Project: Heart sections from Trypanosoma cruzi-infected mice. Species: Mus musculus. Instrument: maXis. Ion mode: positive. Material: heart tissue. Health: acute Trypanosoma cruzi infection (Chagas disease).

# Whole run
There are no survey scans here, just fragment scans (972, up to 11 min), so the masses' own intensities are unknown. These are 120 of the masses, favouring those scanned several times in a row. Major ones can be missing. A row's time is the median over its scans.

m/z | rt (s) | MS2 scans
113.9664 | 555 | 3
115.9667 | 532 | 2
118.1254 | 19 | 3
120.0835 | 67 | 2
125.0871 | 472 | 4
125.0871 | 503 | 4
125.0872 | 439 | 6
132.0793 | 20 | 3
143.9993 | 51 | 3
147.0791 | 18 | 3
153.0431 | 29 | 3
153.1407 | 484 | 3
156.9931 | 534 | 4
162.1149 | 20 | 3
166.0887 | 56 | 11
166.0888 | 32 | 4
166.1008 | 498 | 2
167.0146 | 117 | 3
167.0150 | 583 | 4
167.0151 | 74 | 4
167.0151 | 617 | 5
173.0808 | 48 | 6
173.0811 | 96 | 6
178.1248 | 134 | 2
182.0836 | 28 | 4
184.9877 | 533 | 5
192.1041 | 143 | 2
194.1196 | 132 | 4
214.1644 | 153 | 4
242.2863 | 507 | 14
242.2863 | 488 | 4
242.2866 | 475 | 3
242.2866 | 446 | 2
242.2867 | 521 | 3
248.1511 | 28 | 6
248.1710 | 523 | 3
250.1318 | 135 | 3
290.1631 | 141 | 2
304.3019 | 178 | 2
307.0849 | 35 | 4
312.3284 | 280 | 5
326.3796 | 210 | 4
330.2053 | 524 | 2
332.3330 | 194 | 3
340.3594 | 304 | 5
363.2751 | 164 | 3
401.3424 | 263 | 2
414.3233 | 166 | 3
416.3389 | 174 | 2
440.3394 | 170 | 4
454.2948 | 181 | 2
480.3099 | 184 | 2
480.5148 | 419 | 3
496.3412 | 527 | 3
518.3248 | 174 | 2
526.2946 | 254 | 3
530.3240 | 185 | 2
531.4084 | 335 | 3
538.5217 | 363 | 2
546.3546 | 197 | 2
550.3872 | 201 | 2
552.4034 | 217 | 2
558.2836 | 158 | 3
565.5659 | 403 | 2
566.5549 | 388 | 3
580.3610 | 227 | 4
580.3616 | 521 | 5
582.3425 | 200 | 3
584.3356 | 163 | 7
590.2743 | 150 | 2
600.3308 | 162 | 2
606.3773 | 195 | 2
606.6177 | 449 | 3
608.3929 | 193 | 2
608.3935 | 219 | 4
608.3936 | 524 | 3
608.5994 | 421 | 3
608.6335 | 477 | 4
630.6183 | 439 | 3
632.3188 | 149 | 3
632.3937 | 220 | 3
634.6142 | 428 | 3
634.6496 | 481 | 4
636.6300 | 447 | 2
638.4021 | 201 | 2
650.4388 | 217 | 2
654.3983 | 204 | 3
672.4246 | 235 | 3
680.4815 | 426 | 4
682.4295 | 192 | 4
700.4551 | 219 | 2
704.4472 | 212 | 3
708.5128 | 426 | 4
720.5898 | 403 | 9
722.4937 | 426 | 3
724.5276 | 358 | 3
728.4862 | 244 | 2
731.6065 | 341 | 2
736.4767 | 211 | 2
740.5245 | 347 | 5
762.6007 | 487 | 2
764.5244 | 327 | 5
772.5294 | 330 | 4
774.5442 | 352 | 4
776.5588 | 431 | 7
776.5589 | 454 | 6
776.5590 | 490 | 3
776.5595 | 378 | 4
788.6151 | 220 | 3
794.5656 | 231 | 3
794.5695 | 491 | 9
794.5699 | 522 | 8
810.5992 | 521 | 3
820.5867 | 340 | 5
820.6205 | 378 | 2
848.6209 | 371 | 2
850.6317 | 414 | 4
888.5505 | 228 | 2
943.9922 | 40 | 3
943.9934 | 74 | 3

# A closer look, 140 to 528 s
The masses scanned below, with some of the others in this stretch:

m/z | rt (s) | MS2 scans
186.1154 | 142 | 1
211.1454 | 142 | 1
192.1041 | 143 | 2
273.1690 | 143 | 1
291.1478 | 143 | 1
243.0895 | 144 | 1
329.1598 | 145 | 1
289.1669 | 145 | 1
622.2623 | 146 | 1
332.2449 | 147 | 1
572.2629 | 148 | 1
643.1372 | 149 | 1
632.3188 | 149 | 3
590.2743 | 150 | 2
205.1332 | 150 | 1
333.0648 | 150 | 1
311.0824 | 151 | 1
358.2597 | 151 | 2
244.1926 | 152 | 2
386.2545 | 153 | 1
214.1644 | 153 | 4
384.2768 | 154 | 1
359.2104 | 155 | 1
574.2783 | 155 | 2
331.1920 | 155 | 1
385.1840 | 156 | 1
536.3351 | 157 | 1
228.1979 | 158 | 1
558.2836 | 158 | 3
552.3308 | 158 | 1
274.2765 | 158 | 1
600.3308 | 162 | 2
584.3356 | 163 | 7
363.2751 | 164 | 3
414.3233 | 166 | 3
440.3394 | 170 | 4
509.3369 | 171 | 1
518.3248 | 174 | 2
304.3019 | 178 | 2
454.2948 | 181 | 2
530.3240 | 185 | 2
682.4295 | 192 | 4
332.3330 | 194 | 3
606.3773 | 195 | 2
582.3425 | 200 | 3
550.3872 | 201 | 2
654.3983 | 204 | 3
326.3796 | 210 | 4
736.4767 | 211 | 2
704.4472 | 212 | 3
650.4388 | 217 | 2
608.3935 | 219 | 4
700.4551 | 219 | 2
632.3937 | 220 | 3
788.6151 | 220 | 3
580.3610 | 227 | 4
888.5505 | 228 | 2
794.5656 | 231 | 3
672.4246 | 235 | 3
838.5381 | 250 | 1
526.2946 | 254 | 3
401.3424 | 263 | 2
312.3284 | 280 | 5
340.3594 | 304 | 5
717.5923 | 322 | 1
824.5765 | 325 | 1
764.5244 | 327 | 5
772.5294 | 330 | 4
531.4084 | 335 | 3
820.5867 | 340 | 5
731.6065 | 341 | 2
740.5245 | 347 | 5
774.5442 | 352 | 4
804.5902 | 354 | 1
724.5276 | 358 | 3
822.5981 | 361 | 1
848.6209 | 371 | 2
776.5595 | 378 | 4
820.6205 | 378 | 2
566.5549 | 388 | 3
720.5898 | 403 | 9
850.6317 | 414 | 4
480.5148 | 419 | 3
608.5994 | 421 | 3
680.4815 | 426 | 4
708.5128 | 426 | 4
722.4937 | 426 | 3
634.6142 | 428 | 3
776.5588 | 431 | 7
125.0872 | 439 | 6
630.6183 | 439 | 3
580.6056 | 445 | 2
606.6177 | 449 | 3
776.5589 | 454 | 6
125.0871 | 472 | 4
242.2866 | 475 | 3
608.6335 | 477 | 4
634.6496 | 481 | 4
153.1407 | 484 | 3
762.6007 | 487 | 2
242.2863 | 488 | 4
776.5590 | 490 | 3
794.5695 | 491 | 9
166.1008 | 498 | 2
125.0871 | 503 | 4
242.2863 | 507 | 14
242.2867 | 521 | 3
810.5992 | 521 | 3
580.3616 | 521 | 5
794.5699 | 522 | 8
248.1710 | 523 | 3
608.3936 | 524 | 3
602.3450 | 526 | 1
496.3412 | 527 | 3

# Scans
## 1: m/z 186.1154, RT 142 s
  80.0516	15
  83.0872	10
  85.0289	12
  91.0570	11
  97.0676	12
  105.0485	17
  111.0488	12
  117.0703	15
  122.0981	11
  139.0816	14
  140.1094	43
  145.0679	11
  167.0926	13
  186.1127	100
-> Precursor loses CH2O2 to 140.1094, CH2O2 + H2O to 122.0981. By mass alone: 117.0703 C9H9+. No formula scored well. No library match.

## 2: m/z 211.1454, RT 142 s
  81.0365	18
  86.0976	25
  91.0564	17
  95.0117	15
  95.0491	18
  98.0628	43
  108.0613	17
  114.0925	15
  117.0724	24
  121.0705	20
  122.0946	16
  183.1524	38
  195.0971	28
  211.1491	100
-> By mass alone: 114.0925 C6H12NO+, 86.0976 C5H12N+. Commonly read as 86.0976 (leucine or isoleucine immonium), though other structures fit. No formula scored well. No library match.

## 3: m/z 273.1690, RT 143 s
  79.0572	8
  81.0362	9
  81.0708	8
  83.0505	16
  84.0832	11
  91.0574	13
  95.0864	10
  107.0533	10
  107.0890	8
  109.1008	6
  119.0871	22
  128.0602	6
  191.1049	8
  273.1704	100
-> By mass alone: 95.0864 C7H11+, 83.0505 C5H7O+, 81.0708 C6H9+. No formula scored well. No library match.

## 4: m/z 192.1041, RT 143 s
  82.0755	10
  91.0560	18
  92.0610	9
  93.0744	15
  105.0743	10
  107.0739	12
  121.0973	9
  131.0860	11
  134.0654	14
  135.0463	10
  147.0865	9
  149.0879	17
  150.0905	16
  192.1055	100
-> By mass alone: 131.0860 C10H11+. No formula scored well. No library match.

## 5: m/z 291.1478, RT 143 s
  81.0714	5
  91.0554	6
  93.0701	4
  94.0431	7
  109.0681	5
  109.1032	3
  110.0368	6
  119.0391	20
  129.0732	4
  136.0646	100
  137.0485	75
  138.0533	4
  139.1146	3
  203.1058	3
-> Tentative composition C14H19N4O3+. This scan alone may not settle the call. (p = 0.70)

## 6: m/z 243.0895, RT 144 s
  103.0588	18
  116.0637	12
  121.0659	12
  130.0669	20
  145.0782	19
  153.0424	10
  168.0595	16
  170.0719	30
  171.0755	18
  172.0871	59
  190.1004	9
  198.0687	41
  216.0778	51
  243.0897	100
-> Precursor loses HCN to 216.0778, CH3NO to 198.0687. The ion is C12H11N4O2+. This scan alone may not settle the call.

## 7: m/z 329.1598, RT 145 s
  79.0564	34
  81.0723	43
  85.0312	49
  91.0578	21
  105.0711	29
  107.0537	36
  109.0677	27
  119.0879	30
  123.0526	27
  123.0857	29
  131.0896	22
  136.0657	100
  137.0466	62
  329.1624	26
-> By mass alone: 105.0711 C8H9+. No formula scored well. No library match.

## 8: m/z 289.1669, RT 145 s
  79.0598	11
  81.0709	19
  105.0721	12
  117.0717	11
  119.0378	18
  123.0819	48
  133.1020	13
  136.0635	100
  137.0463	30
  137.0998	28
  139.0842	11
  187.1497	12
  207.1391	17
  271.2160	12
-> By mass alone: 133.1020 C10H13+, 123.0819 C8H11O+, 81.0709 C6H9+. Tentative formulas, best first: C15H21N4O2+, score 0.33. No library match.

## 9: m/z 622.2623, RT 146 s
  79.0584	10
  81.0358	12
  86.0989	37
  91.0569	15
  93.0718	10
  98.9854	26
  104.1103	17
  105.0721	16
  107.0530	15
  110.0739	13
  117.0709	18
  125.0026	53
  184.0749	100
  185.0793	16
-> By mass alone: 117.0709 C9H9+. No formula scored well. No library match.

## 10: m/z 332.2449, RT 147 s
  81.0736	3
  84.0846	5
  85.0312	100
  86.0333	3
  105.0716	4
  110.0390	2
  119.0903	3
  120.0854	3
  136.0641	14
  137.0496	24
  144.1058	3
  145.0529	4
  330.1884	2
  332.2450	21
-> The ion is C17H34NO5+. This scan alone may not settle the call. Much of the strong signal is not assigned to this ion.

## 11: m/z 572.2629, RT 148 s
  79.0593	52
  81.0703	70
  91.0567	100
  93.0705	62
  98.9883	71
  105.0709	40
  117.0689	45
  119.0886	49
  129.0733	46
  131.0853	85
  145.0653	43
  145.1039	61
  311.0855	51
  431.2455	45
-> Precursor loses C2H8NO4P to 431.2455. By mass alone: 105.0709 C8H9+, 93.0705 C7H9+, 81.0703 C6H9+. No formula scored well. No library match.

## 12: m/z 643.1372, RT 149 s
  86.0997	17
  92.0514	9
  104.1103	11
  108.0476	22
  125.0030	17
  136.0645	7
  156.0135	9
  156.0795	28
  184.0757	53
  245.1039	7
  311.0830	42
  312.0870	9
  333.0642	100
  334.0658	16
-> No formula scored well. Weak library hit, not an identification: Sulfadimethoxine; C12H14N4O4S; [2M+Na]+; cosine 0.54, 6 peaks.

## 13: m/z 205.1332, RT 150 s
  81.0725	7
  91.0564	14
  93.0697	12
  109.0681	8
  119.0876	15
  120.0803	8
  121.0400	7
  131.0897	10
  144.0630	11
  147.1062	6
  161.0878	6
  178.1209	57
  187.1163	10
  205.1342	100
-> Tentative composition C12H17N2O+.

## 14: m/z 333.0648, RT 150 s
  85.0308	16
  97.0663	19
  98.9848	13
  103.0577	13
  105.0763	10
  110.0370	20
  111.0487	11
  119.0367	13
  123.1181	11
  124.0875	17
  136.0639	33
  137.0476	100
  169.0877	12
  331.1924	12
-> Tentatively Sulfadimethoxine, COc1cc(NS(=O)(=O)c2ccc(N)cc2)nc(OC)n1 (C12H14N4O4S, [M+Na]+). (p = 0.68) Class: Benzene and substituted derivatives. Another ion of the same compound would help confirm this.

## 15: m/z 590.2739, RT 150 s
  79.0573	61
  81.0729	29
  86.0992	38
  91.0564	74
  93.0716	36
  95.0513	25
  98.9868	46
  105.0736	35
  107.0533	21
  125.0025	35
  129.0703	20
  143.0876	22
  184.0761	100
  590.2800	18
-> By mass alone: 129.0703 C10H9+. No formula scored well. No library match.

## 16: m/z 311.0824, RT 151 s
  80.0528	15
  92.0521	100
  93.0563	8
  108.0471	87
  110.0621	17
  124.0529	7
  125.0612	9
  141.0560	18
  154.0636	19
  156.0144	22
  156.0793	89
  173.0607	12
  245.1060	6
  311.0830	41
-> Comes out with scan 14, and the two masses fit one molecule, C12H14N4O4S, as [M+Na]+ there and [M+H]+ here. [M+H]+ of Sulfadimethoxine (C12H14N4O4S); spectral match. COc1cc(NS(=O)(=O)c2ccc(N)cc2)nc(OC)n1. Class: Benzenoids > Benzene and substituted derivatives.

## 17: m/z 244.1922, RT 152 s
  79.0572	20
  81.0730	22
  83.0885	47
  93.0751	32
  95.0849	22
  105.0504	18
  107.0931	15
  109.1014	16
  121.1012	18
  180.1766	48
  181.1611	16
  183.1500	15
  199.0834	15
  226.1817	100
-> Precursor loses H2O to 226.1817, CH2O2 + H2O to 180.1766. C13H26NO3+; most likely C13H25NO3 as [M+H]+. No structure assigned. Much of the strong signal is not assigned to this ion.

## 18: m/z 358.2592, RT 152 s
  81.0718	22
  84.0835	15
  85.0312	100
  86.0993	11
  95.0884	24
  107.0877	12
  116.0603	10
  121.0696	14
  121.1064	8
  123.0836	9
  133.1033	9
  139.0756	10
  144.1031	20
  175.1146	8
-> Tentative composition C19H36NO5+. Much of the strong signal is not assigned to this ion.

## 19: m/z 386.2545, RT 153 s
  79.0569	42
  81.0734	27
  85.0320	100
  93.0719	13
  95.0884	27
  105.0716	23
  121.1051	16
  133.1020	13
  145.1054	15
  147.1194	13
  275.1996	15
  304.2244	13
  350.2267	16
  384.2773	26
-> Tentative composition C20H36NO6+. This scan alone may not settle the call. Much of the strong signal is not assigned to this ion.

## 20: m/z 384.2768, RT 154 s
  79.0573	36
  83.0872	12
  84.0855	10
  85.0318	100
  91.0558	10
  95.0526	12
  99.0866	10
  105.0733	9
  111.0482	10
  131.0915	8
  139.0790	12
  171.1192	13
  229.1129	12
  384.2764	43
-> Tentative composition C21H38NO5+. This scan alone may not settle the call. Much of the strong signal is not assigned to this ion.

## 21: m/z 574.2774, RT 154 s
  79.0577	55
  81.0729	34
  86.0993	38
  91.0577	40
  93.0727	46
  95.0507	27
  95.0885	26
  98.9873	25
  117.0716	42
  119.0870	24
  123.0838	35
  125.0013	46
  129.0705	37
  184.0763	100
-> By mass alone: 129.0705 C10H9+, 95.0507 C6H7O+. No formula scored well. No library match.

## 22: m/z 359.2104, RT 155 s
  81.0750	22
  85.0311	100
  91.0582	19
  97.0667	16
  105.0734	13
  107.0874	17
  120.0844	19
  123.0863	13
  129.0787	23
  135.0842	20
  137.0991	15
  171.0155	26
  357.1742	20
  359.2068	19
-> No formula scored well. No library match.

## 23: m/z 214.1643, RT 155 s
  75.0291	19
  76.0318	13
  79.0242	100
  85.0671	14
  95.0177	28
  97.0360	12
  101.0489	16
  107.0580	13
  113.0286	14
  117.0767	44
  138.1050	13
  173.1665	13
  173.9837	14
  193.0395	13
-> No formula scored well. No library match.

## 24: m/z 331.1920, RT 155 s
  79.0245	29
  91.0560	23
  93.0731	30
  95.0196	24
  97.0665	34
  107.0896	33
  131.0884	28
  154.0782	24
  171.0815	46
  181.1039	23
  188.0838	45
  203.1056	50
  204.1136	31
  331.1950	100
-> No formula scored well. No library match.

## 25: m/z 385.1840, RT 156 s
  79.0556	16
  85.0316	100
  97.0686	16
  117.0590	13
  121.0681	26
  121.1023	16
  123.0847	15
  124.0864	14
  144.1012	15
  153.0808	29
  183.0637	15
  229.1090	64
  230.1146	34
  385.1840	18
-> Tentative composition C17H30NaO8+. Another ion of the same compound would help confirm this. Much of the strong signal is not assigned to this ion.

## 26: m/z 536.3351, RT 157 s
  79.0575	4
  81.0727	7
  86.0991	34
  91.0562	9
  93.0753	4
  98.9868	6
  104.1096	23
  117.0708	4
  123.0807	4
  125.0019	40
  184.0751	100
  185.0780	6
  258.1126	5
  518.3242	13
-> Precursor loses H2O to 518.3242. C26H51NO8P+; most likely C26H50NO8P as [M+H]+. No structure assigned. (p = 0.97) Class: Glycerophospholipids.

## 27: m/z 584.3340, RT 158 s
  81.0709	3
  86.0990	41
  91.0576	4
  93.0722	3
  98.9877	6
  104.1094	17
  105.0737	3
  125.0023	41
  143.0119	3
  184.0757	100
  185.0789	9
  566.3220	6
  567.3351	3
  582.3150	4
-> Tentatively the lipid LPC 22:6;O (C30H50NO8P, [M+H]+). (p = 0.58)

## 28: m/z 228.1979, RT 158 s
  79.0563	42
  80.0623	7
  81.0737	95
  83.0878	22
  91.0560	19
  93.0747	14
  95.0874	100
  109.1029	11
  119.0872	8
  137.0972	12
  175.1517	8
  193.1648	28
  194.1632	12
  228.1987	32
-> The ion is C13H26NO2+. This scan alone may not settle the call. Much of the strong signal is not assigned to this ion.

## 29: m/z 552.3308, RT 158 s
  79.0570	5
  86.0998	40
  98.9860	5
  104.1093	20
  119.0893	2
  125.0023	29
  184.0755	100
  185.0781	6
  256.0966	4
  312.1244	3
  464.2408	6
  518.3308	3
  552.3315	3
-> Tentatively the lipid PC 18:1;O (C26H50NO9P, [M+H]+). (p = 0.74)

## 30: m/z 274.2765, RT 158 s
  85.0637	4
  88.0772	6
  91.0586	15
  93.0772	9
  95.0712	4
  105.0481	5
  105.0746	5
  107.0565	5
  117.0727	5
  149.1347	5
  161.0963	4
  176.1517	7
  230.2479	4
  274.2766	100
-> Tentative composition C16H36NO2+. This scan alone may not settle the call.

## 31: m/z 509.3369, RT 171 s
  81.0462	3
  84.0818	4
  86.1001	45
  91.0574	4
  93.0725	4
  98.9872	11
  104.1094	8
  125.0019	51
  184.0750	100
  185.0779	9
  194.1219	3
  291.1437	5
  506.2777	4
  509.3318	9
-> The ion is C24H50N2O7P+. (p = 0.95).
Chance of each structure for C24H49N2O7P [M+H]+:
  CCCCCCCCCCCCCCCC(=O)NC(COP(=O)([O-])OCC[N+](C)(C)C)C(=O)O: 14%
  other: 86%

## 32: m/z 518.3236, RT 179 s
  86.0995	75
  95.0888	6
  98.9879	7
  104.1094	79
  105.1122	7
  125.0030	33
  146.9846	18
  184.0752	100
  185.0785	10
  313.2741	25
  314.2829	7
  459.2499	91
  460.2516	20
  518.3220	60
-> The ion is C24H50NNaO7P+. (p = 1.00) Class: Glycerophospholipids.

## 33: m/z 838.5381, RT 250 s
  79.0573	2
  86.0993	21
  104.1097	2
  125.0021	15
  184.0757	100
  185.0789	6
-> The ion is best explained as C49H77NO8P+.

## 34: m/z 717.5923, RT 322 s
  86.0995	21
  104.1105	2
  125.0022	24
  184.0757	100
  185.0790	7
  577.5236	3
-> Lipid SM 35:1;O2 (C40H81N2O6P, [M+H]+), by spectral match. Compound class: sphingomyelin.

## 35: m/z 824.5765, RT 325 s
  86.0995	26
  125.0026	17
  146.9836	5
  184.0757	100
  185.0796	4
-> Lipid PC 38:5;O (C46H82NO9P, [M+H]+); chains and positions are not fixed. (p = 0.93)

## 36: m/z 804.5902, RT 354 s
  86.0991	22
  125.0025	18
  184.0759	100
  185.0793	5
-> C47H83NO7P+; most likely C47H82NO7P as [M+H]+. No structure assigned. (p = 0.98) Class: Glycerophospholipids.

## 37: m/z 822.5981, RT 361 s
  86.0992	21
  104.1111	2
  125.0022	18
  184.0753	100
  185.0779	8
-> The ion is C47H85NO8P+. (p = 0.99) Class: Glycerophospholipids.

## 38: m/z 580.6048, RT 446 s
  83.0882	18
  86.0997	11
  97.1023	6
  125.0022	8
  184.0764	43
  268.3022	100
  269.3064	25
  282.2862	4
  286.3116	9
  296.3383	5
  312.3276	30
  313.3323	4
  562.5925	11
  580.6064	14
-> Ion C38H78NO2+; neutral C38H77NO2, RDBE 1; structure open.

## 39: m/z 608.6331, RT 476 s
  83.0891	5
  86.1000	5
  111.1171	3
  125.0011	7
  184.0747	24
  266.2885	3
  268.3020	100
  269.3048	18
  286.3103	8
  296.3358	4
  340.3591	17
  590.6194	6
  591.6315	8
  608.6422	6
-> C40H82NO2+; most likely C40H81NO2 as [M+H]+. No structure assigned. (p = 0.72).
Chance of each structure for C40H81NO2 [M+H]+:
  N-[(2S,3R)-3-hydroxyoctadecan-2-yl]docosanamide, CCCCCCCCCCCCCCCCCCCCCC(=O)NC(C)C(O)CCCCCCCCCCCCCCC: 15%
  other: 85%

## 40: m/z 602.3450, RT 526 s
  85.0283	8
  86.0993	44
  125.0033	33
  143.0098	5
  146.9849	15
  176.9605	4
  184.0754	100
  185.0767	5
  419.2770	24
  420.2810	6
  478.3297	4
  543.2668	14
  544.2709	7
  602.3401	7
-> The ion is C28H54NNaO9P+. (p = 0.94) Class: Glycerophospholipids. Another ion of the same compound would help confirm this.

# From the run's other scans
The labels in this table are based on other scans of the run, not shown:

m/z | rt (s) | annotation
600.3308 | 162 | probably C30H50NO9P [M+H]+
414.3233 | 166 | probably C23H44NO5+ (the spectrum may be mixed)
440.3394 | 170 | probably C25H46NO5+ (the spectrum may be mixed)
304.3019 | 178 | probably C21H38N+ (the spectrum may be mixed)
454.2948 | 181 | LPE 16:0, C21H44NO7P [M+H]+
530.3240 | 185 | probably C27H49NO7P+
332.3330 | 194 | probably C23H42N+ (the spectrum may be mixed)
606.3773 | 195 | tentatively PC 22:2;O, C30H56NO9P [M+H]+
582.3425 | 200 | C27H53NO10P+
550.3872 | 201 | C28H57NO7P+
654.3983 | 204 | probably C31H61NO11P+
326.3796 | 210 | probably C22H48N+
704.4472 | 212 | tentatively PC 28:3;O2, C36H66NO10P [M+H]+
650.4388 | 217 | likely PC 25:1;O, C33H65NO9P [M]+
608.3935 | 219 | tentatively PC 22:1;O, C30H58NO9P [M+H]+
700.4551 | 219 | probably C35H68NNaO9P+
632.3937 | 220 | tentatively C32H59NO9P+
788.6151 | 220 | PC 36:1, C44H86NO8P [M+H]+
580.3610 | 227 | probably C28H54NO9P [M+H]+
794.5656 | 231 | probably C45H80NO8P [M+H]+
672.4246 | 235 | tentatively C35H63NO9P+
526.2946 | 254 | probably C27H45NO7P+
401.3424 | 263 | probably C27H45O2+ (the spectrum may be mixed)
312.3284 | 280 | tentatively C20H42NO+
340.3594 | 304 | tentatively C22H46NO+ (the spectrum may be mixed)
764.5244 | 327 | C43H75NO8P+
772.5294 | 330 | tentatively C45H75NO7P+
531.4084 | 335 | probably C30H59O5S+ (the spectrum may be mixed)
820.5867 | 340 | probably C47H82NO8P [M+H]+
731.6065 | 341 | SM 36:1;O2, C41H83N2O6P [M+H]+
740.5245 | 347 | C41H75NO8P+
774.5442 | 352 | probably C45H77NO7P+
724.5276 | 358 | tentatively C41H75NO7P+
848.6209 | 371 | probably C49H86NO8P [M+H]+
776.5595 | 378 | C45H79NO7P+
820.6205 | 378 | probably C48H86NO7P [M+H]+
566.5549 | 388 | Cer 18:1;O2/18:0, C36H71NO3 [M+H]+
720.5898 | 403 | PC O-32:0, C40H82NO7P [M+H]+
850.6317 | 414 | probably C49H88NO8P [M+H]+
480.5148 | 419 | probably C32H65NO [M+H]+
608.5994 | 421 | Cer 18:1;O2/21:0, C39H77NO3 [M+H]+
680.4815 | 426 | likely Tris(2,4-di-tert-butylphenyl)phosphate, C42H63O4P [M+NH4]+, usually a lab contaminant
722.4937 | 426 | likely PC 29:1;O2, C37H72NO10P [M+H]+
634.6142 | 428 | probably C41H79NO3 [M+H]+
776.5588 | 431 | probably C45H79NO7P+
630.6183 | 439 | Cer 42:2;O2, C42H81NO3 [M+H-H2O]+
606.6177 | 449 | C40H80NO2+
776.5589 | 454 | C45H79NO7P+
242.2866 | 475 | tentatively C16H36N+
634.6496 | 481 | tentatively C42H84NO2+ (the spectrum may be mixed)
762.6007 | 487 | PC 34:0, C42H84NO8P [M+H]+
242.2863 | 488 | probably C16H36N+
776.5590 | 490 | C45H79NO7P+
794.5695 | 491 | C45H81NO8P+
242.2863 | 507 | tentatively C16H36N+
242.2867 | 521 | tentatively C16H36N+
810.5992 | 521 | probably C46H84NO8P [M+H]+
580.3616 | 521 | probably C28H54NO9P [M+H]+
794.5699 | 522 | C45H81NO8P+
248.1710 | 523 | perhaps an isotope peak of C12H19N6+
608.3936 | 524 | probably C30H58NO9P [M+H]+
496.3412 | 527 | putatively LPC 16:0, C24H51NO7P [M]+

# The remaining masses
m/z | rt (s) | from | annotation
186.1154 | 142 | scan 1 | unknown
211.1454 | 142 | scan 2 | unknown
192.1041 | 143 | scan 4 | unknown
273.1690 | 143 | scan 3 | unknown
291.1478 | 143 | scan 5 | tentatively C14H19N4O3+
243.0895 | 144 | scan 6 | probably C12H11N4O2+
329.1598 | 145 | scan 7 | unknown
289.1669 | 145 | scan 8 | unknown
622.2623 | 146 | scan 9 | unknown
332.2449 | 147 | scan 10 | probably C17H34NO5+ (the spectrum may be mixed)
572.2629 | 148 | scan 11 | unknown
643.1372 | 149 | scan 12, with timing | probably [2M+Na]+ of the molecule that gives 311.0824 (putatively Sulfadimethoxine), often an added standard
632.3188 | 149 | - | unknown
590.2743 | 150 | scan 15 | unknown
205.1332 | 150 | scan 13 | tentatively C12H17N2O+
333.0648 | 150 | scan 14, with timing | probably [M+Na]+ of the molecule that gives 311.0824 (putatively Sulfadimethoxine), often an added standard
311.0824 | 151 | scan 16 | putatively Sulfadimethoxine, C12H14N4O4S [M+H]+, often an added standard
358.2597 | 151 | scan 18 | tentatively C19H36NO5+ (the spectrum may be mixed)
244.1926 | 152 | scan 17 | probably C13H25NO3 [M+H]+ (the spectrum may be mixed)
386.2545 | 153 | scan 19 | tentatively C20H36NO6+ (the spectrum may be mixed)
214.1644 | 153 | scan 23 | unknown
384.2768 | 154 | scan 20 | tentatively C21H38NO5+ (the spectrum may be mixed)
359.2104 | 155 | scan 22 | unknown
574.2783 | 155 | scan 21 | unknown
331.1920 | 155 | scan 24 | unknown
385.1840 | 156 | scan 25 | tentatively C17H30NaO8+ (the spectrum may be mixed)
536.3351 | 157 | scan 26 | probably C26H50NO8P [M+H]+
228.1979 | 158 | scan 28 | probably C13H26NO2+ (the spectrum may be mixed)
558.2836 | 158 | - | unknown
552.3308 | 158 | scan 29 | tentatively PC 18:1;O, C26H50NO9P [M+H]+
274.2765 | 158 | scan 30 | tentatively C16H36NO2+
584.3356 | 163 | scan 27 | tentatively LPC 22:6;O, C30H50NO8P [M+H]+
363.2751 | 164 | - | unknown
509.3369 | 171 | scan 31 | C24H50N2O7P+
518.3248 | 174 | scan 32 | C24H50NNaO7P+
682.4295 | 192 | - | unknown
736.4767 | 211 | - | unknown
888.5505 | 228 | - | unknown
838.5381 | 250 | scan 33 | C49H77NO8P+
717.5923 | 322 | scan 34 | putatively SM 35:1;O2, C40H81N2O6P [M+H]+
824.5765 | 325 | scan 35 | PC 38:5;O, C46H82NO9P [M+H]+
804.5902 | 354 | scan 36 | probably C47H82NO7P [M+H]+
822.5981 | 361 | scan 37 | C47H85NO8P+
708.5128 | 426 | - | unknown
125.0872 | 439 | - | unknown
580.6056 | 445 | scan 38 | C38H78NO2+
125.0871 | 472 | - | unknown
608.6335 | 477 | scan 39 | probably C40H81NO2 [M+H]+
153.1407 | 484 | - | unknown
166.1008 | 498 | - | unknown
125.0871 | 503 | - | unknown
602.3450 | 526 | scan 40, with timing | probably [M+Na]+ of the molecule that gives 580.3616 (C28H54NO9P)

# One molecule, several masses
- At 151 s, 3 masses probably come from one molecule, putatively Sulfadimethoxine (C12H14N4O4S), often an added standard: 311.0824 [M+H]+, 333.0648 [M+Na]+ and 643.1372 [2M+Na]+.
- At 521 s, 2 masses probably come from one molecule, C28H54NO9P: 580.3616 [M+H]+ and 602.3450 [M+Na]+.